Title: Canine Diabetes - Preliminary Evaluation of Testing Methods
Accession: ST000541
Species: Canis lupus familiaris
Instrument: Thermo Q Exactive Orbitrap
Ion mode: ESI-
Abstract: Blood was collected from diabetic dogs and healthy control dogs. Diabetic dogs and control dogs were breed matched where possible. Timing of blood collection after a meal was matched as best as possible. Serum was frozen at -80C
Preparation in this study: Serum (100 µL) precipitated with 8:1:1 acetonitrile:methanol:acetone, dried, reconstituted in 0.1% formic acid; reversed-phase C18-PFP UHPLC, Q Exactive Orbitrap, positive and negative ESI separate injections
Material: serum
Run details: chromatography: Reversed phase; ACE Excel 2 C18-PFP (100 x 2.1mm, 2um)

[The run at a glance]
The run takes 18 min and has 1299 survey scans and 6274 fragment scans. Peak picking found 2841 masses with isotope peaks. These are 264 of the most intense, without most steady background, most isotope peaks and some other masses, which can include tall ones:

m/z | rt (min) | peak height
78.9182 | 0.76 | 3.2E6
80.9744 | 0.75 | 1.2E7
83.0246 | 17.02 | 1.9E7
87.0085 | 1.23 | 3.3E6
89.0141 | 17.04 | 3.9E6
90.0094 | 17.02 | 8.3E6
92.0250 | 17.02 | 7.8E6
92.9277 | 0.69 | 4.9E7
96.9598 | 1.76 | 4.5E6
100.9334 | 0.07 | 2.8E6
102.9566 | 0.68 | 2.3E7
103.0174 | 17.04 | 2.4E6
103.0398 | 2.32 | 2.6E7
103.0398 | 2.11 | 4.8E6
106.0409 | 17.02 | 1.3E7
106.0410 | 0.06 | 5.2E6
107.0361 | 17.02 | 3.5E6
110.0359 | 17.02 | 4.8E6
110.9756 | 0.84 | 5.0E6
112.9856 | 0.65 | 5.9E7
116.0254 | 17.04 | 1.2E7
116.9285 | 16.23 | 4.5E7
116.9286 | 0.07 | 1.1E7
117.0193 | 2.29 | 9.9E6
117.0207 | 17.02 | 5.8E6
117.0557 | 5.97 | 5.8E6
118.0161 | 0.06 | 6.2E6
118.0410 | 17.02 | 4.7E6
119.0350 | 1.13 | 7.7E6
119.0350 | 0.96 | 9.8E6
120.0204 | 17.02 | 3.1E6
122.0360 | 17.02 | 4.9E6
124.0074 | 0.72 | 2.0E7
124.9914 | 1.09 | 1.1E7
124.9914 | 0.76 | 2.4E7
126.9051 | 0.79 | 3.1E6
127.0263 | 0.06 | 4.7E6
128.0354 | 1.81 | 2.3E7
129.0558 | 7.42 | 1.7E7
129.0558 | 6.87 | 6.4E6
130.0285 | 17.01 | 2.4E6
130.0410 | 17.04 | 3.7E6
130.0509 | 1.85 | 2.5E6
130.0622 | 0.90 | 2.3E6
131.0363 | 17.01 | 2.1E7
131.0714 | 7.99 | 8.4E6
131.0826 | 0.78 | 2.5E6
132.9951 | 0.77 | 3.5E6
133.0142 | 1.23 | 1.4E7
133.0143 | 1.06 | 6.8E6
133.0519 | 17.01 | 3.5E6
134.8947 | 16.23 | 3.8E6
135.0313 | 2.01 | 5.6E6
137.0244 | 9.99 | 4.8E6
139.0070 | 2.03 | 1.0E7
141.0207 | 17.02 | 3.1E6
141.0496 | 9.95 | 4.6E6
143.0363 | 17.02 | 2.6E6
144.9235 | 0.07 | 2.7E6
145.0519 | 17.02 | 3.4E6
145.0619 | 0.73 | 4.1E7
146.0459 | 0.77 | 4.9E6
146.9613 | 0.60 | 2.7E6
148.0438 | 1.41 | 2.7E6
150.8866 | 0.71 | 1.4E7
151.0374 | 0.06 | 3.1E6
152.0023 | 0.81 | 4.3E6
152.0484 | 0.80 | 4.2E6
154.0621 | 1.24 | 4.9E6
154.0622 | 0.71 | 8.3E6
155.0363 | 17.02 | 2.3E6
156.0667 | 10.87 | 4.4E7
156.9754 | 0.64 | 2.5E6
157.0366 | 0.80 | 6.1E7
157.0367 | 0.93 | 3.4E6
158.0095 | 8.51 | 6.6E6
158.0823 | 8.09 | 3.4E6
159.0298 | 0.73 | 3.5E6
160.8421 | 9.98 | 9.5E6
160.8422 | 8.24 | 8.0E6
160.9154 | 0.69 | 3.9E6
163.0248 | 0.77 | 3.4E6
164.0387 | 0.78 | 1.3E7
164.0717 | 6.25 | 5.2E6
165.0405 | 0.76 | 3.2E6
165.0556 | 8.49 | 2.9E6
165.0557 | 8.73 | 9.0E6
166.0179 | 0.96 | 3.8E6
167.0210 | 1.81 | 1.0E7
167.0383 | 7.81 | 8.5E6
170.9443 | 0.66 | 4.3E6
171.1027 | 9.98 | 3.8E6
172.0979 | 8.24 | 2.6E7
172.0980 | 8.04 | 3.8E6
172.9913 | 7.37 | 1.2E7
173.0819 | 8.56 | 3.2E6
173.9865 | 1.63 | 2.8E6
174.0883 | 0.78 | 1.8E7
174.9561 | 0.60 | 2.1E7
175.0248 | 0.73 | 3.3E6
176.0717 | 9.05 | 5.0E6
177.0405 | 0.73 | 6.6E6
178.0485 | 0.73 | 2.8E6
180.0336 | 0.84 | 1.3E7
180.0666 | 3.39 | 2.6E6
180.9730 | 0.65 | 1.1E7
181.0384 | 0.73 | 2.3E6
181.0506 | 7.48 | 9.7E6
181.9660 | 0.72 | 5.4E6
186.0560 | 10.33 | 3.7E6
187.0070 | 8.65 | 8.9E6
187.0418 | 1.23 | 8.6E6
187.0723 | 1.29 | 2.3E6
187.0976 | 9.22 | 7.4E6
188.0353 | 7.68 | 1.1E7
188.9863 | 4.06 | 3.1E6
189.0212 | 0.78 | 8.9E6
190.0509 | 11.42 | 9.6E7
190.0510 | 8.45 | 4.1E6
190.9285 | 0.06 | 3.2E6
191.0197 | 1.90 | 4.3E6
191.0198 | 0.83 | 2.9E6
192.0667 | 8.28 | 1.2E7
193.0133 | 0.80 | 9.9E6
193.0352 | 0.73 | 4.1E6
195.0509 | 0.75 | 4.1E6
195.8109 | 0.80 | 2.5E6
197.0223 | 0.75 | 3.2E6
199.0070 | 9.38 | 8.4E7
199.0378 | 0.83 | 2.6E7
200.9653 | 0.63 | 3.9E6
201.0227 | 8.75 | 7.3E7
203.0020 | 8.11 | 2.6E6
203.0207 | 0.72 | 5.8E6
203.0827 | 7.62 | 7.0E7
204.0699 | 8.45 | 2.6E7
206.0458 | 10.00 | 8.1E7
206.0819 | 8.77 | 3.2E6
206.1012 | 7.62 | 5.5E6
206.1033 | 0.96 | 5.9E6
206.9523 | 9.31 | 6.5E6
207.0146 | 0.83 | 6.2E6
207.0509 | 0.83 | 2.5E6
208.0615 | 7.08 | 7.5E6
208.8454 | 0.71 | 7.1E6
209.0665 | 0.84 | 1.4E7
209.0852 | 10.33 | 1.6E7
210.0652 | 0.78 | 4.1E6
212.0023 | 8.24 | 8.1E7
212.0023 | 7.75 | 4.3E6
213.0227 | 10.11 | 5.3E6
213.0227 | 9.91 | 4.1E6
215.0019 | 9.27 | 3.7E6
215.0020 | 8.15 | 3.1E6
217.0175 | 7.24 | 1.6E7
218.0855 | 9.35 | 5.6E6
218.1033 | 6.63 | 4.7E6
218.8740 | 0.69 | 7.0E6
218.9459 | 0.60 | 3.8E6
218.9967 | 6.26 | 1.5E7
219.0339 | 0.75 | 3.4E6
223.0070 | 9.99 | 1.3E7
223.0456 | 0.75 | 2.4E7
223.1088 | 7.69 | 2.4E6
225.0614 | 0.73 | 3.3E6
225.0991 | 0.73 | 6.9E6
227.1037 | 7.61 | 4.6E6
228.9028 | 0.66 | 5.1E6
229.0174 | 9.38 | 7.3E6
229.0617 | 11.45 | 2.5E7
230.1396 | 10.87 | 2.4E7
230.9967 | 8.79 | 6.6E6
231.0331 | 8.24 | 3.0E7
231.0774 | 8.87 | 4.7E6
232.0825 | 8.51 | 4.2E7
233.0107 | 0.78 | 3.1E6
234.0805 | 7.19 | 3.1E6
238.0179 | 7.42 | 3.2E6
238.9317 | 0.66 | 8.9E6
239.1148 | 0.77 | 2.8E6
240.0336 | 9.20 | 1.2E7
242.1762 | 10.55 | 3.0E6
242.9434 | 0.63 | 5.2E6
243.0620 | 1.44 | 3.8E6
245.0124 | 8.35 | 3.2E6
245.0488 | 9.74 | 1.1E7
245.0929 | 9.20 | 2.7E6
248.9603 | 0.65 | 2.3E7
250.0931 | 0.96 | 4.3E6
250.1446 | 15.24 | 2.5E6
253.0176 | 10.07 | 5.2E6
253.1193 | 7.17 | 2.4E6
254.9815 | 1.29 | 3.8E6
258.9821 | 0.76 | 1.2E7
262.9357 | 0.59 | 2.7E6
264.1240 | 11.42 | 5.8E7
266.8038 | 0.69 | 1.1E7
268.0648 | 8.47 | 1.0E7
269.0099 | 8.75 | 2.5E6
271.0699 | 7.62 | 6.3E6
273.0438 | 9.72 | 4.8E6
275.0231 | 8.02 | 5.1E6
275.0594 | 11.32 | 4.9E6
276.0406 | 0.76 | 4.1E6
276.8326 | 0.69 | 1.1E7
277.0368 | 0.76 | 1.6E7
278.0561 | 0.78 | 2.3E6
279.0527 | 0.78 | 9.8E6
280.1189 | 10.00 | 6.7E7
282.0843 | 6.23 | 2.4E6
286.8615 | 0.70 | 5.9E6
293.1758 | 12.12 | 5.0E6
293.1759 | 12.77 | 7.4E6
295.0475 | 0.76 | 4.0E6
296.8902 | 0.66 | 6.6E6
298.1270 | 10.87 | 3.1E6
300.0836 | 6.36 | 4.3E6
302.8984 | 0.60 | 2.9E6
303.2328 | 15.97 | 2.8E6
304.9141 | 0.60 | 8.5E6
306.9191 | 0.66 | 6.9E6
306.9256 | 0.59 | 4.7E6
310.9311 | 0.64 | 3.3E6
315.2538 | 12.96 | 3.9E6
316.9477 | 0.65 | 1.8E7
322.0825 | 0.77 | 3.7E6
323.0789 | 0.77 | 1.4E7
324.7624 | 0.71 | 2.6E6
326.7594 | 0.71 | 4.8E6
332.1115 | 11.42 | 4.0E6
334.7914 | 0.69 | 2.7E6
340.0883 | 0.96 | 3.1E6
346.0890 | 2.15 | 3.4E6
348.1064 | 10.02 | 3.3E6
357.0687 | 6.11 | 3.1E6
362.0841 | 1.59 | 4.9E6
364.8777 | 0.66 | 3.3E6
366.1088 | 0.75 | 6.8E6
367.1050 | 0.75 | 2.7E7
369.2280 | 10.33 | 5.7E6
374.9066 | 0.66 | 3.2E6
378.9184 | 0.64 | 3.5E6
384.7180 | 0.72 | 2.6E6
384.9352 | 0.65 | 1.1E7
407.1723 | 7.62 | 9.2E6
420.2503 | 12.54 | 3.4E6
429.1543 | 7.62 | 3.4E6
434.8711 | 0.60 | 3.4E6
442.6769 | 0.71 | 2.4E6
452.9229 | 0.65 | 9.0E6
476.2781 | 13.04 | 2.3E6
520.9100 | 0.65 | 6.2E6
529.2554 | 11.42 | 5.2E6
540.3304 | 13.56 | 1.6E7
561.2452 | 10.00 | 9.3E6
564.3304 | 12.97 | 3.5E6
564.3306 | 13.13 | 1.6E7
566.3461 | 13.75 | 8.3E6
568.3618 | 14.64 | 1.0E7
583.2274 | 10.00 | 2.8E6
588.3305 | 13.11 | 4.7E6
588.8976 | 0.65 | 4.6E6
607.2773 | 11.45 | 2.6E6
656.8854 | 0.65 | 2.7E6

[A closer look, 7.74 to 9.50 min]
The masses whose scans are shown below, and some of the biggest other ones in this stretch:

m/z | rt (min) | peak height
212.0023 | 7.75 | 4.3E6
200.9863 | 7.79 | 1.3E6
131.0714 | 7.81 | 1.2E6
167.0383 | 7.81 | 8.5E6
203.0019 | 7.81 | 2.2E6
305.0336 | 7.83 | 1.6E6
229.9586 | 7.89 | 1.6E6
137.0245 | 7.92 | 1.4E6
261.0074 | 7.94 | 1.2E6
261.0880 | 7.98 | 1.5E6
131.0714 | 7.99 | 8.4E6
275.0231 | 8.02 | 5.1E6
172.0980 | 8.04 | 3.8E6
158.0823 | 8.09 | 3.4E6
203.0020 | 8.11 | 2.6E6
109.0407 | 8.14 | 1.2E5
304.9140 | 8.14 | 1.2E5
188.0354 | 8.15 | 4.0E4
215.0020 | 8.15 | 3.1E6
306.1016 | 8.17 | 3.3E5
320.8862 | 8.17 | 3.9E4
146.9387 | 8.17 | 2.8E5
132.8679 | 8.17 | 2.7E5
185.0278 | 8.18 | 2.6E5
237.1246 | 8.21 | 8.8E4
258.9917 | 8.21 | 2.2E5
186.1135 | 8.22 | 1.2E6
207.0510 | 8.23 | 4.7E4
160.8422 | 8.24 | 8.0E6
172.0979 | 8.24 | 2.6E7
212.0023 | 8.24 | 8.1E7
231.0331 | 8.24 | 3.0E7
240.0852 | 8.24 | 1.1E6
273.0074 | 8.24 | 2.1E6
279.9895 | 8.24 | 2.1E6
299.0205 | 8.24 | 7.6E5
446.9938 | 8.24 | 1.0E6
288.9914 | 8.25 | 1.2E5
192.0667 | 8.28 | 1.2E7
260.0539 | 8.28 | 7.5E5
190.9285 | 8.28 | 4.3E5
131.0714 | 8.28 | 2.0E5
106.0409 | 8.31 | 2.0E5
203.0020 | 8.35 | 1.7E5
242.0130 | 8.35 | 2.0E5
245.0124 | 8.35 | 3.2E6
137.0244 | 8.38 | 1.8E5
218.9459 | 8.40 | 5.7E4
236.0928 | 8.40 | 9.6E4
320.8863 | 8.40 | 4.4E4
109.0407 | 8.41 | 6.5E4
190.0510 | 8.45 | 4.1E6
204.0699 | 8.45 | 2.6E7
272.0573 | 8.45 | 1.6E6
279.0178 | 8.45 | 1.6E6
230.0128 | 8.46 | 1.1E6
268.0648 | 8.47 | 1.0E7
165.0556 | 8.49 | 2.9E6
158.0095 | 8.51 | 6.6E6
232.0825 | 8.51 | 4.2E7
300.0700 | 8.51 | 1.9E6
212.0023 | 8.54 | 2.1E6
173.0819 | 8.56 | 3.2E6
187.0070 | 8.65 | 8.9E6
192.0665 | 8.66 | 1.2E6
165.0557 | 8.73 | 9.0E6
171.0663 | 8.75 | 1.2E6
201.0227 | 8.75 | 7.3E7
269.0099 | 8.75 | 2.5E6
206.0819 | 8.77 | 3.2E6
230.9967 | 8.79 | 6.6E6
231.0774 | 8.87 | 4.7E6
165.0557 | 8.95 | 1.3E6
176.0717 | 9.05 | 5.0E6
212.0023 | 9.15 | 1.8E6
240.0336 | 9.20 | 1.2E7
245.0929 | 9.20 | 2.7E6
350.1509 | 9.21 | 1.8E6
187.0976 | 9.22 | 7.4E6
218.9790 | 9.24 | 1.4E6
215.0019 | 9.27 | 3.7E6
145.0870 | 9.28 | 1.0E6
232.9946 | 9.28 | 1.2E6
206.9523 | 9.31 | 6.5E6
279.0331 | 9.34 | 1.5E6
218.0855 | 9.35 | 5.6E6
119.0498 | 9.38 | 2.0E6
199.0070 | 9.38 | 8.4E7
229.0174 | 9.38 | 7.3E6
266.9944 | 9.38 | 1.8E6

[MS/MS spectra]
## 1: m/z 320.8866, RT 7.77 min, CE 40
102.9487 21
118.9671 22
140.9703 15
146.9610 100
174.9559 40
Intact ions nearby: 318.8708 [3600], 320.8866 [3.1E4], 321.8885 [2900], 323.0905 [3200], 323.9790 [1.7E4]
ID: Reads as inorganic or metal-containing ion.

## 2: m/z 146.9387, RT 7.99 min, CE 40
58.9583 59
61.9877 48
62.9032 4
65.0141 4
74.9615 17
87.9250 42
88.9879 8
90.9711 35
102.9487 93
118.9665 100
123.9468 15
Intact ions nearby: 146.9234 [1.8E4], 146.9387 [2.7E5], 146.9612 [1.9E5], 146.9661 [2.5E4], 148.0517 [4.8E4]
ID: Reads as inorganic or metal-containing ion. The spectrum may be mixed.

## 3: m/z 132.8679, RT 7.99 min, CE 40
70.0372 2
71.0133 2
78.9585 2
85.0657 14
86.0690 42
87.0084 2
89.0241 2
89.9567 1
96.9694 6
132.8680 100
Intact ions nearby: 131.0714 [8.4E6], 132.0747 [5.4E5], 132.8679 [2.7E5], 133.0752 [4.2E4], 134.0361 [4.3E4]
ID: No annotation. The spectrum may be mixed.

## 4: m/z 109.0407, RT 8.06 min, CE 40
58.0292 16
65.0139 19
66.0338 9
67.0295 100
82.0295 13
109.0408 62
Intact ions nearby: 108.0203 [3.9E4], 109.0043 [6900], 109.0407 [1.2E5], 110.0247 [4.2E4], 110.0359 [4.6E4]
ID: Likely formula C5H6N2O ([M-H]-, ion C5H5N2O-).
Peak formulas, by exact mass:
65.0139 = C3HN2-
67.0295 = C3H3N2-
82.0295 = C4H4NO-
109.0408 = precursor
Possible structures for C5H6N2O [M-H]- (probability):
N-[(Z)-2-cyanoethenyl]acetamide, CC(=O)NC=CC#N (43%)
N-(1-cyanoethenyl)acetamide, C=C(C#N)NC(C)=O (8%)
not listed (49%)

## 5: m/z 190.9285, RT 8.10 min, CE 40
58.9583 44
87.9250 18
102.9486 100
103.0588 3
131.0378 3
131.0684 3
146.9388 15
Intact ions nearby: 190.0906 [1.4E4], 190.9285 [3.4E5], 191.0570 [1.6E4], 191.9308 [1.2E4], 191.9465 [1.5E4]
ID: Reads as inorganic or metal-containing ion.

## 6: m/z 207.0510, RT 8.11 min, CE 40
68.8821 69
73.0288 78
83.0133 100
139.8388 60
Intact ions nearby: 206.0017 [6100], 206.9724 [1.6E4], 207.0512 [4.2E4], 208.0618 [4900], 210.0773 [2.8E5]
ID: Ion formula C7H11O7-; adduct and structure open.
Peak formulas, by exact mass:
73.0288 = C3H5O2-
83.0133 = C4H3O2-

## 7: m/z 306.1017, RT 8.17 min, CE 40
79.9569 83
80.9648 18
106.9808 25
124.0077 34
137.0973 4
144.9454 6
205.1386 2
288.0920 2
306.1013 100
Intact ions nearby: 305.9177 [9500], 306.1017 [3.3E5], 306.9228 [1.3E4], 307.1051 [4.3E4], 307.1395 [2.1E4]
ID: Likely formula C12H21NO6S ([M-H]-, ion C12H20NO6S-).
Peak formulas, by exact mass:
80.9648 = HO3S-
106.9808 = C2H3O3S-
124.0077 = C2H6NO3S-
137.0973 = C9H13O-
306.1013 = precursor

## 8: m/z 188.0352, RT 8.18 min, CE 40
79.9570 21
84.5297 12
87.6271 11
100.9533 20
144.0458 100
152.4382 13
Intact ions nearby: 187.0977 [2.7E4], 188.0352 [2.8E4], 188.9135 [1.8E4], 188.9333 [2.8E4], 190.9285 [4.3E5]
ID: Likely formula C10H7NO3 ([M-H]-, ion C10H6NO3-).
Peak formulas, by exact mass:
144.0458 = C9H6NO-
Possible structures for C10H7NO3 [M-H]- (probability):
Kynurenic acid, O=C(O)c1cc(=O)c2ccccc2[nH]1 (17%)
alpha-cyano-4-hydroxycinnamic acid, N#CC(=Cc1ccc(O)cc1)C(=O)O (6%)
2-cyano-3-(3-hydroxyphenyl)-2-propenoic acid, N#CC(=Cc1cccc(O)c1)C(=O)O (3%)
not listed (74%)

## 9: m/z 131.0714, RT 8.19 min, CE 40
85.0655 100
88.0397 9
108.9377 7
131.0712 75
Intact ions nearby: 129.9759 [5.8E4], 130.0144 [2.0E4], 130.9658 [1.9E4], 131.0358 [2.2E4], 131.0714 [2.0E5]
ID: Ion formula C6H11O3-; adduct and structure open.
Peak formulas, by exact mass:
85.0655 = C5H9O-
131.0712 = precursor

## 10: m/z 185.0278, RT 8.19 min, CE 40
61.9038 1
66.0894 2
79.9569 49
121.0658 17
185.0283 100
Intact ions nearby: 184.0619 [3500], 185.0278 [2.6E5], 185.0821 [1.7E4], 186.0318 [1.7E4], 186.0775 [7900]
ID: Ion formula C8H9O3S-; adduct and structure open. Another ion of the same compound would help confirm this.
Peak formulas, by exact mass:
121.0658 = C8H9O-
185.0283 = precursor

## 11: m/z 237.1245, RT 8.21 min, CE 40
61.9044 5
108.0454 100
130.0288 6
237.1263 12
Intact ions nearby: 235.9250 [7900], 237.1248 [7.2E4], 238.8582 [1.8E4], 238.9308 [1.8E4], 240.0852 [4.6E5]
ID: Likely formula C12H18N2O3 ([M-H]-, ion C12H17N2O3-).
Peak formulas, by exact mass:
108.0454 = C6H6NO-
237.1263 = precursor

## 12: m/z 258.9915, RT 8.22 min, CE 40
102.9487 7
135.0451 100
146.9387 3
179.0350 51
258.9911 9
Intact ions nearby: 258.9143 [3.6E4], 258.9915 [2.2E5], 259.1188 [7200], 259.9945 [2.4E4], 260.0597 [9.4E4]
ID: Likely formula C9H8O7S ([M-H]-, ion C9H7O7S-). Likely class: Cinnamic acids and derivatives.
Peak formulas, by exact mass:
135.0451 = C8H7O2-
179.0350 = C9H7O4-
258.9911 = precursor

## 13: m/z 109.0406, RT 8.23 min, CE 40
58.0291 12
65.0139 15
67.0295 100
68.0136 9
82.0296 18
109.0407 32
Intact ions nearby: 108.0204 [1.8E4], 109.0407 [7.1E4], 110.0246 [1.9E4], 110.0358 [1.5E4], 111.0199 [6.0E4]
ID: Likely formula C5H6N2O ([M-H]-, ion C5H5N2O-).
Peak formulas, by exact mass:
65.0139 = C3HN2-
67.0295 = C3H3N2-
68.0136 = C3H2NO-
82.0296 = C4H4NO-
109.0407 = precursor
Possible structures for C5H6N2O [M-H]- (probability):
N-[(Z)-2-cyanoethenyl]acetamide, CC(=O)NC=CC#N (43%)
N-(1-cyanoethenyl)acetamide, C=C(C#N)NC(C)=O (8%)
not listed (49%)

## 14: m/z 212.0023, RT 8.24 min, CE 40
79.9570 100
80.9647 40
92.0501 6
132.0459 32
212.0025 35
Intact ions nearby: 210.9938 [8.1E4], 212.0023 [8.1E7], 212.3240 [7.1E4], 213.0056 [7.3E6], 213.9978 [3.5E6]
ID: [M-H]- of C8H7NO4S; best candidate, uncertain: Indoxyl sulfate, O=S(=O)(O)Oc1c[nH]c2ccccc12. Likely class: Organic sulfuric acids and derivatives.
Peak formulas, by exact mass:
80.9647 = HO3S-
92.0501 = C6H6N-
132.0459 = C8H6NO-
212.0025 = precursor
Possible structures for C8H7NO4S [M-H]- (probability):
Indoxyl sulfate, O=S(=O)(O)Oc1c[nH]c2ccccc12 (65%)
O=S(=O)(O)Oc1ccc2[nH]ccc2c1 (in silico) (3%)
not listed (32%)

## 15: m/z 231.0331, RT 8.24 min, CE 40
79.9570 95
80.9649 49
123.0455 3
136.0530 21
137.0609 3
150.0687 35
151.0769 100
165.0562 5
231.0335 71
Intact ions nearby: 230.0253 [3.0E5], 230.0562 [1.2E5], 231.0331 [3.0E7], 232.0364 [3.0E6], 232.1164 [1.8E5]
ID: Ion formula C9H11O5S-; adduct and structure open.
Peak formulas, by exact mass:
80.9649 = HO3S-
136.0530 = C8H8O2-•
150.0687 = C9H10O2-•
151.0769 = C9H11O2-
165.0562 = C9H9O3-
231.0335 = precursor

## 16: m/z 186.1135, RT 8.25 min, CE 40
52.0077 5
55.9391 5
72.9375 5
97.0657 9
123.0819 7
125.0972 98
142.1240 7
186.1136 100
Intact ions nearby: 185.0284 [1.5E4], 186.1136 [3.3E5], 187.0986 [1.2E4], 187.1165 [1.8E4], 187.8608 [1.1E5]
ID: [M-H]- of C9H17NO3; best candidate, uncertain: 9-amino-9-oxononanoic acid, NC(=O)CCCCCCCC(=O)O.
Peak formulas, by exact mass:
97.0657 = C6H9O-
123.0819 = C8H11O-
125.0972 = C8H13O-
142.1240 = C8H16NO-
186.1136 = precursor
Possible structures for C9H17NO3 [M-H]- (probability):
9-amino-9-oxononanoic acid, NC(=O)CCCCCCCC(=O)O (60%)
8-amino-2-methyl-8-oxooctanoic acid, CC(CCCCCC(N)=O)C(=O)O (4%)
not listed (36%)

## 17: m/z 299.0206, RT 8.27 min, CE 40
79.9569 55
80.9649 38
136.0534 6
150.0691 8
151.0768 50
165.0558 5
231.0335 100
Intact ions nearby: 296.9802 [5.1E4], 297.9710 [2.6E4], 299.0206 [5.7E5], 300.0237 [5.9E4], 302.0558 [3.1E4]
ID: Likely formula C9H12O5S ([M-H+HCOONa]-, ion C10H12NaO7S-). Another ion of the same compound would help confirm this.
Peak formulas, by exact mass:
80.9649 = HO3S-
151.0768 = C9H11O2-
165.0558 = C9H9O3-
231.0335 = C9H11O5S-

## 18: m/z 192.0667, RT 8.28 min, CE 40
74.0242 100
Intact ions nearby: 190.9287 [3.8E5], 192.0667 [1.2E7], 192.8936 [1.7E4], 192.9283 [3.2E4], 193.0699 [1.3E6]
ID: Likely Phenylacetylglycine, O=C(O)CNC(=O)Cc1ccccc1 (C10H11NO3, [M-H]-).
Peak formulas, by exact mass:
74.0242 = C2H4NO2- glycinate
Possible structures for C10H11NO3 [M-H]- (probability):
Phenylacetylglycine, O=C(O)CNC(=O)Cc1ccccc1 (81%)
not listed (19%)

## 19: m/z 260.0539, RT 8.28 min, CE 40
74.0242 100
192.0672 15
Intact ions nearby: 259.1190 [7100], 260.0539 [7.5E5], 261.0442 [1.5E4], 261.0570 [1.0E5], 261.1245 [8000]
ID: Elutes with scan 18, and together they fit one molecule, C10H11NO3, as [M-H]- there and [M-H+HCOONa]- here. Likely Phenylacetylglycine, O=C(O)CNC(=O)Cc1ccccc1 (C10H11NO3, [M-H+HCOONa]-). Another ion of the same compound would help confirm this.
Peak formulas, by exact mass:
74.0242 = C2H4NO2- glycinate
192.0672 = C10H10NO3-

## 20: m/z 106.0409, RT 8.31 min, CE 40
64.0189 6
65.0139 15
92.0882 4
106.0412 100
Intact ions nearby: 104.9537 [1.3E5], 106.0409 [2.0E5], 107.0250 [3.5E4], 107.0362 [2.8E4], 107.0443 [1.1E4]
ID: Likely formula C5H5N3 ([M-H]-, ion C5H4N3-).
Peak formulas, by exact mass:
64.0189 = C4H2N-
65.0139 = C3HN2-
106.0412 = precursor
Possible structures for C5H5N3 [M-H]- (probability):
2-(1-aminoethylidene)propanedinitrile, CC(N)=C(C#N)C#N (6%)
CC(CC#N)=NC#N (in silico) (5%)
not listed (89%)

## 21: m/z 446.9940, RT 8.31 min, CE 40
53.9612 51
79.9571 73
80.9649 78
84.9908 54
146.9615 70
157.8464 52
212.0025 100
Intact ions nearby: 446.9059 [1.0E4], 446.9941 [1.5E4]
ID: Comes out with scan 14, and the two masses fit one molecule, C8H7NO4S, as [M-H]- there and [2M+Na-2H]- here. Without that clue: Reads as inorganic or metal-containing ion.

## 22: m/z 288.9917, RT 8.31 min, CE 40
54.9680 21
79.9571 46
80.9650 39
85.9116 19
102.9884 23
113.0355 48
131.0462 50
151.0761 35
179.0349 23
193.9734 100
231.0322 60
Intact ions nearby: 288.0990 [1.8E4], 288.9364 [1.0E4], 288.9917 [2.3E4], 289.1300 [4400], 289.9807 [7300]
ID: Mass differences fit C8H13NO5 to 85.9116.

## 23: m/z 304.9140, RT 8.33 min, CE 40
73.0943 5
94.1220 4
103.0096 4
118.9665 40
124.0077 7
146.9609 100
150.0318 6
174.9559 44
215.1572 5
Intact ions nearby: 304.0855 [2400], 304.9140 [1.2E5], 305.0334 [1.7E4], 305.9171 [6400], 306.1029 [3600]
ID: Reads as inorganic or metal-containing ion.

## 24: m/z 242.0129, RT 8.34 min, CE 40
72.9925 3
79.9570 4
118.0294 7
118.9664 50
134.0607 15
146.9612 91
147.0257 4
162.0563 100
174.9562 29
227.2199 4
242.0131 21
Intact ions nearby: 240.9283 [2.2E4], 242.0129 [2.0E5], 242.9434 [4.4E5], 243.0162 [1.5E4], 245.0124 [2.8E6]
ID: Likely formula C9H9NO5S ([M-H]-, ion C9H8NO5S-). Some main peaks are unassigned, so the spectrum may be mixed.

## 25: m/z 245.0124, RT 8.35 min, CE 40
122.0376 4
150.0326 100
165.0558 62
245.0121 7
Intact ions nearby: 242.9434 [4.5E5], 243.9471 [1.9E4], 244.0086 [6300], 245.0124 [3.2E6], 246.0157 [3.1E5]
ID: Likely formula C9H10O6S ([M-H]-, ion C9H9O6S-).
Peak formulas, by exact mass:
150.0326 = C8H6O3-•
165.0558 = C9H9O3-
245.0121 = precursor
Possible structures for C9H10O6S [M-H]- (probability):
COc1cc(C(C)=O)ccc1OS(=O)(=O)O (in silico) (13%)
Paeonol sulfate, COc1ccc(C(C)=O)c(OS(=O)(=O)O)c1 (5%)
not listed (82%)

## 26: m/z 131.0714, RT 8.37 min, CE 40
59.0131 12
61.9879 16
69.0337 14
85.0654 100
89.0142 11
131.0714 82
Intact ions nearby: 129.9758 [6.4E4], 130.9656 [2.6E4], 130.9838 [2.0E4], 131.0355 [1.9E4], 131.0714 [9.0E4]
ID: Ion formula C6H11O3-; adduct and structure open.
Peak formulas, by exact mass:
59.0131 = C2H3O2-
69.0337 = C4H5O-
85.0654 = C5H9O-
131.0714 = precursor

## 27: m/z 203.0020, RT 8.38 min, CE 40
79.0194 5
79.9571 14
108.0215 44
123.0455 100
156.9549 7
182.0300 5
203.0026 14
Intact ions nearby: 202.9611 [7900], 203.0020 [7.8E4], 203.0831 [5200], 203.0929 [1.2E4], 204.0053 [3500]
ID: Likely formula C7H8O5S ([M-H]-, ion C7H7O5S-).
Peak formulas, by exact mass:
79.0194 = C5H3O-
108.0215 = C6H4O2-•
123.0455 = C7H7O2-
203.0026 = precursor
Possible structures for C7H8O5S [M-H]- (probability):
2-Methoxyphenol sulfate, COc1ccccc1OS(=O)(=O)O (26%)
3-Methoxyphenol sulfate, COc1cccc(OS(=O)(=O)O)c1 (7%)
not listed (67%)

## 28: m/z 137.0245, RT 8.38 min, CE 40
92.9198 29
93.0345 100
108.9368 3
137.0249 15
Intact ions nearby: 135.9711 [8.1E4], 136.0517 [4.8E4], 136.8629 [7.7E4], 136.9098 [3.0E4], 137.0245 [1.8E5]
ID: Likely formula C7H6O3 ([M-H]-, ion C7H5O3-).
Peak formulas, by exact mass:
93.0345 = C6H5O-
137.0249 = precursor

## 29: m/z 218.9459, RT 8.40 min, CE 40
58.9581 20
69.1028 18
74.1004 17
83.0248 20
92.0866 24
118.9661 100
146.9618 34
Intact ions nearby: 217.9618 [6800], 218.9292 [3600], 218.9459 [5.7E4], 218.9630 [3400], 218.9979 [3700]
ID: Reads as inorganic or metal-containing ion. A better scan would help confirm this.

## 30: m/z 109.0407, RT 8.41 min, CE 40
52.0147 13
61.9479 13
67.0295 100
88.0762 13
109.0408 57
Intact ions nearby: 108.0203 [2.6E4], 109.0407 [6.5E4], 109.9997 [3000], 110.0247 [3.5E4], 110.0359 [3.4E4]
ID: Likely formula C5H6N2O ([M-H]-, ion C5H5N2O-).
Peak formulas, by exact mass:
67.0295 = C3H3N2-
109.0408 = precursor
Possible structures for C5H6N2O [M-H]- (probability):
1-Acetylimidazole, CC(=O)n1ccnc1 (36%)
not listed (64%)

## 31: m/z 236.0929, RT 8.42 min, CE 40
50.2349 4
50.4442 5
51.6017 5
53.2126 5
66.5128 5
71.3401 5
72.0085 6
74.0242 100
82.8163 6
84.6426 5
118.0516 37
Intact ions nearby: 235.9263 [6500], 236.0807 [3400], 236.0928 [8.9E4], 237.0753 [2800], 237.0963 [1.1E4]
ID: [M-H]- of C12H15NO4: phenylacetylthreonine, CC(O)C(NC(=O)Cc1ccccc1)C(=O)O. Likely class: Carboxylic acids and derivatives.
Peak formulas, by exact mass:
72.0085 = C2H2NO2-
74.0242 = C2H4NO2- glycinate
118.0516 = C4H8NO3-
Possible structures for C12H15NO4 [M-H]- (probability):
phenylacetylthreonine, CC(O)C(NC(=O)Cc1ccccc1)C(=O)O (92%)
not listed (8%)

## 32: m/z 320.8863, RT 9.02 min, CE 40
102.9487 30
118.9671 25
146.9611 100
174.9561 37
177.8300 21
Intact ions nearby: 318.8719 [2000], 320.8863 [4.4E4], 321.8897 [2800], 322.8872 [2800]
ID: Reads as inorganic or metal-containing ion.

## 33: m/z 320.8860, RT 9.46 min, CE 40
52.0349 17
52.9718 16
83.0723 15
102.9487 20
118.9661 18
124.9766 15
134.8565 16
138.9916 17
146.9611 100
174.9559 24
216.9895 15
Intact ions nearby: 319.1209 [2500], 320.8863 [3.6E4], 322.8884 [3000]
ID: Reads as inorganic or metal-containing ion.

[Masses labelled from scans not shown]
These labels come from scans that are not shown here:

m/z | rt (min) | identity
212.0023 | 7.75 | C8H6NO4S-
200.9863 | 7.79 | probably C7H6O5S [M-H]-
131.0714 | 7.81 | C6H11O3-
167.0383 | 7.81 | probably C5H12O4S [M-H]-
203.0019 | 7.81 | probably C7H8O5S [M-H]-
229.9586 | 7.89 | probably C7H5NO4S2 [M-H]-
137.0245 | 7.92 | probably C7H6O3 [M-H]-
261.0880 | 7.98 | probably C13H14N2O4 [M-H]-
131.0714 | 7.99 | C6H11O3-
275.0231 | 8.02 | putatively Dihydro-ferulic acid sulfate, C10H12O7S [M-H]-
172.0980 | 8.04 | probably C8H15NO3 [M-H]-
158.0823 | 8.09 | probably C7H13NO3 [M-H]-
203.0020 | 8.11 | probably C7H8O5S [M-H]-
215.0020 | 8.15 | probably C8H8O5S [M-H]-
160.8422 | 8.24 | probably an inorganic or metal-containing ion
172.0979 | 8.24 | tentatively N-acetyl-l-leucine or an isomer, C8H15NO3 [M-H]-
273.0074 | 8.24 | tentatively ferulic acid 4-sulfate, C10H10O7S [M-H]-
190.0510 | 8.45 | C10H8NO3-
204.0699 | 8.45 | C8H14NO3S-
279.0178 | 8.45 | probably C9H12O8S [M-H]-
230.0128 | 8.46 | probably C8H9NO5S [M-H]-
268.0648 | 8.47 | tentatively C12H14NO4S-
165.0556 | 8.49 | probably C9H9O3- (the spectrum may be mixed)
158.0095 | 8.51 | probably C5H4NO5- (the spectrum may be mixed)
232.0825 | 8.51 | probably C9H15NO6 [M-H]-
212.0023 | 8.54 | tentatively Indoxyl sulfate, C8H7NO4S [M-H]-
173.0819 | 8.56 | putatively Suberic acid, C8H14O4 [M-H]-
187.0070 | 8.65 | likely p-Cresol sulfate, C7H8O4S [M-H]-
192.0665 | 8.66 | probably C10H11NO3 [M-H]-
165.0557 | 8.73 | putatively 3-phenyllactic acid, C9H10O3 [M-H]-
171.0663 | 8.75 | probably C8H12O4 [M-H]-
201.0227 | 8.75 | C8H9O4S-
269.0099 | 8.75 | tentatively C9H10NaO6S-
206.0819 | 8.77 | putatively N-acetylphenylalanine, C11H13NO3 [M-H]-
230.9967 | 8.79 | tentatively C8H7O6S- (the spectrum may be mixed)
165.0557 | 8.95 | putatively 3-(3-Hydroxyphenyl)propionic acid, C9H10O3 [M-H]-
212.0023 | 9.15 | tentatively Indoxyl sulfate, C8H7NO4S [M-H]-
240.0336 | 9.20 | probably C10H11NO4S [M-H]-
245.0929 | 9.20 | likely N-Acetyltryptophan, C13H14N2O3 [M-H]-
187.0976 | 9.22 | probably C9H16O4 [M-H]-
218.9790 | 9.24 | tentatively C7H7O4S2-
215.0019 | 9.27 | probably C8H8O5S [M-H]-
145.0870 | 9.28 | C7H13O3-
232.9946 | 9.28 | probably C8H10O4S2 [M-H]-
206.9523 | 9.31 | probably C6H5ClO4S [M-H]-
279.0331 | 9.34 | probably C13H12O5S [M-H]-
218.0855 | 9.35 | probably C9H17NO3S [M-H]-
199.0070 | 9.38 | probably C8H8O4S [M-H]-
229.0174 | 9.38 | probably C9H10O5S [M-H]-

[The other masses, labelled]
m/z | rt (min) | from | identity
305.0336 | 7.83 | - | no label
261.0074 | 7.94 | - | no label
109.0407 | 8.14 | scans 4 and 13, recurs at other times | probably C5H6N2O [M-H]- (perhaps background, or a peak's tail)
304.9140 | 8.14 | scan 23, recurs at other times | probably an inorganic or metal-containing ion (perhaps background, or a peak's tail)
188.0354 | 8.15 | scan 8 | probably C10H7NO3 [M-H]-
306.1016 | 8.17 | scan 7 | probably C12H21NO6S [M-H]-
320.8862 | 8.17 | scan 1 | probably an inorganic or metal-containing ion
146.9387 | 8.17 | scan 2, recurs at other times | probably an inorganic or metal-containing ion (perhaps background, or a peak's tail)
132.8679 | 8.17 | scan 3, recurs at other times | no label (perhaps background, or a peak's tail)
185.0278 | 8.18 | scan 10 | probably C8H9O3S-
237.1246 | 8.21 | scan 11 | probably C12H18N2O3 [M-H]-
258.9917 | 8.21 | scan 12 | probably C9H8O7S [M-H]-
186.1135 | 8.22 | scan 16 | tentatively 9-amino-9-oxononanoic acid, C9H17NO3 [M-H]-
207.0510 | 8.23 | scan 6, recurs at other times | C7H11O7- (perhaps background, or a peak's tail)
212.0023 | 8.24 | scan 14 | tentatively Indoxyl sulfate, C8H7NO4S [M-H]-
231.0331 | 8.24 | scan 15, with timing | probably [M-H]- of the molecule that gives 299.0205 (C9H12O5S)
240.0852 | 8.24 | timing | probably [M-H+HCOONa]- of the molecule that gives 172.0979 (tentatively N-acetyl-l-leucine or an isomer)
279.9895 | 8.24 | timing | probably [M-H+HCOONa]- of the molecule that gives 212.0023 (tentatively Indoxyl sulfate)
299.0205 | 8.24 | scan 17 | probably C9H12O5S [M-H+HCOONa]-
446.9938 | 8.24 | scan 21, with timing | probably [2M+Na-2H]- of the molecule that gives 212.0023 (tentatively Indoxyl sulfate)
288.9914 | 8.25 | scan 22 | no label
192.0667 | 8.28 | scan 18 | likely Phenylacetylglycine, C10H11NO3 [M-H]-
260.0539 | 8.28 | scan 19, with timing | probably [M-H+HCOONa]- of the molecule that gives 192.0667 (likely Phenylacetylglycine)
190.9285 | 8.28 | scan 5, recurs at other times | probably an inorganic or metal-containing ion (perhaps background, or a peak's tail)
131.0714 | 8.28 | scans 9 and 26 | C6H11O3-
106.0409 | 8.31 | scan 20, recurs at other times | probably C5H5N3 [M-H]- (perhaps background, or a peak's tail)
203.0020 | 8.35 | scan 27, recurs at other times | probably C7H8O5S [M-H]- (perhaps background, or a peak's tail)
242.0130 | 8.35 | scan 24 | probably C9H9NO5S [M-H]- (the spectrum may be mixed)
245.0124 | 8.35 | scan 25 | probably C9H10O6S [M-H]-
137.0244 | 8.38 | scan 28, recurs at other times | probably C7H6O3 [M-H]- (perhaps background, or a peak's tail)
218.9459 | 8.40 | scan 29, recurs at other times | probably an inorganic or metal-containing ion (perhaps background, or a peak's tail)
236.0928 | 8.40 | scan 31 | phenylacetylthreonine, C12H15NO4 [M-H]-
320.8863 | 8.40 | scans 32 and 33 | probably an inorganic or metal-containing ion
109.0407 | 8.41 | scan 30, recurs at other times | probably C5H6N2O [M-H]- (perhaps background, or a peak's tail)
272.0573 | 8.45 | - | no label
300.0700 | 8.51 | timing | probably [M-H+HCOONa]- of the molecule that gives 232.0825 (C9H15NO6)
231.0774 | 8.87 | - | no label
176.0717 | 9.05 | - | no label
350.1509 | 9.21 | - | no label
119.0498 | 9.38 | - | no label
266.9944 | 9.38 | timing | probably [M-H+HCOONa]- of the molecule that gives 199.0070 (C8H8O4S)

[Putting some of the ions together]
- At 8.24 min, 3 masses probably come from one molecule, tentatively Indoxyl sulfate (C8H7NO4S): 212.0023 [M-H]-, 279.9895 [M-H+HCOONa]- and 446.9938 [2M+Na-2H]-.
- At 8.24 min, 2 masses probably come from one molecule, tentatively N-acetyl-l-leucine or an isomer (C8H15NO3): 172.0979 [M-H]- and 240.0852 [M-H+HCOONa]-.
- At 8.24 min, 2 masses probably come from one molecule, C9H12O5S: 299.0205 [M-H+HCOONa]- and 231.0331 [M-H]-.
- At 8.28 min, 2 masses probably come from one molecule, likely Phenylacetylglycine (C10H11NO3): 192.0667 [M-H]- and 260.0539 [M-H+HCOONa]-.
- At 8.51 min, 2 masses probably come from one molecule, C9H15NO6: 232.0825 [M-H]- and 300.0700 [M-H+HCOONa]-.
- At 9.38 min, 2 masses probably come from one molecule, C8H8O4S: 199.0070 [M-H]- and 266.9944 [M-H+HCOONa]-.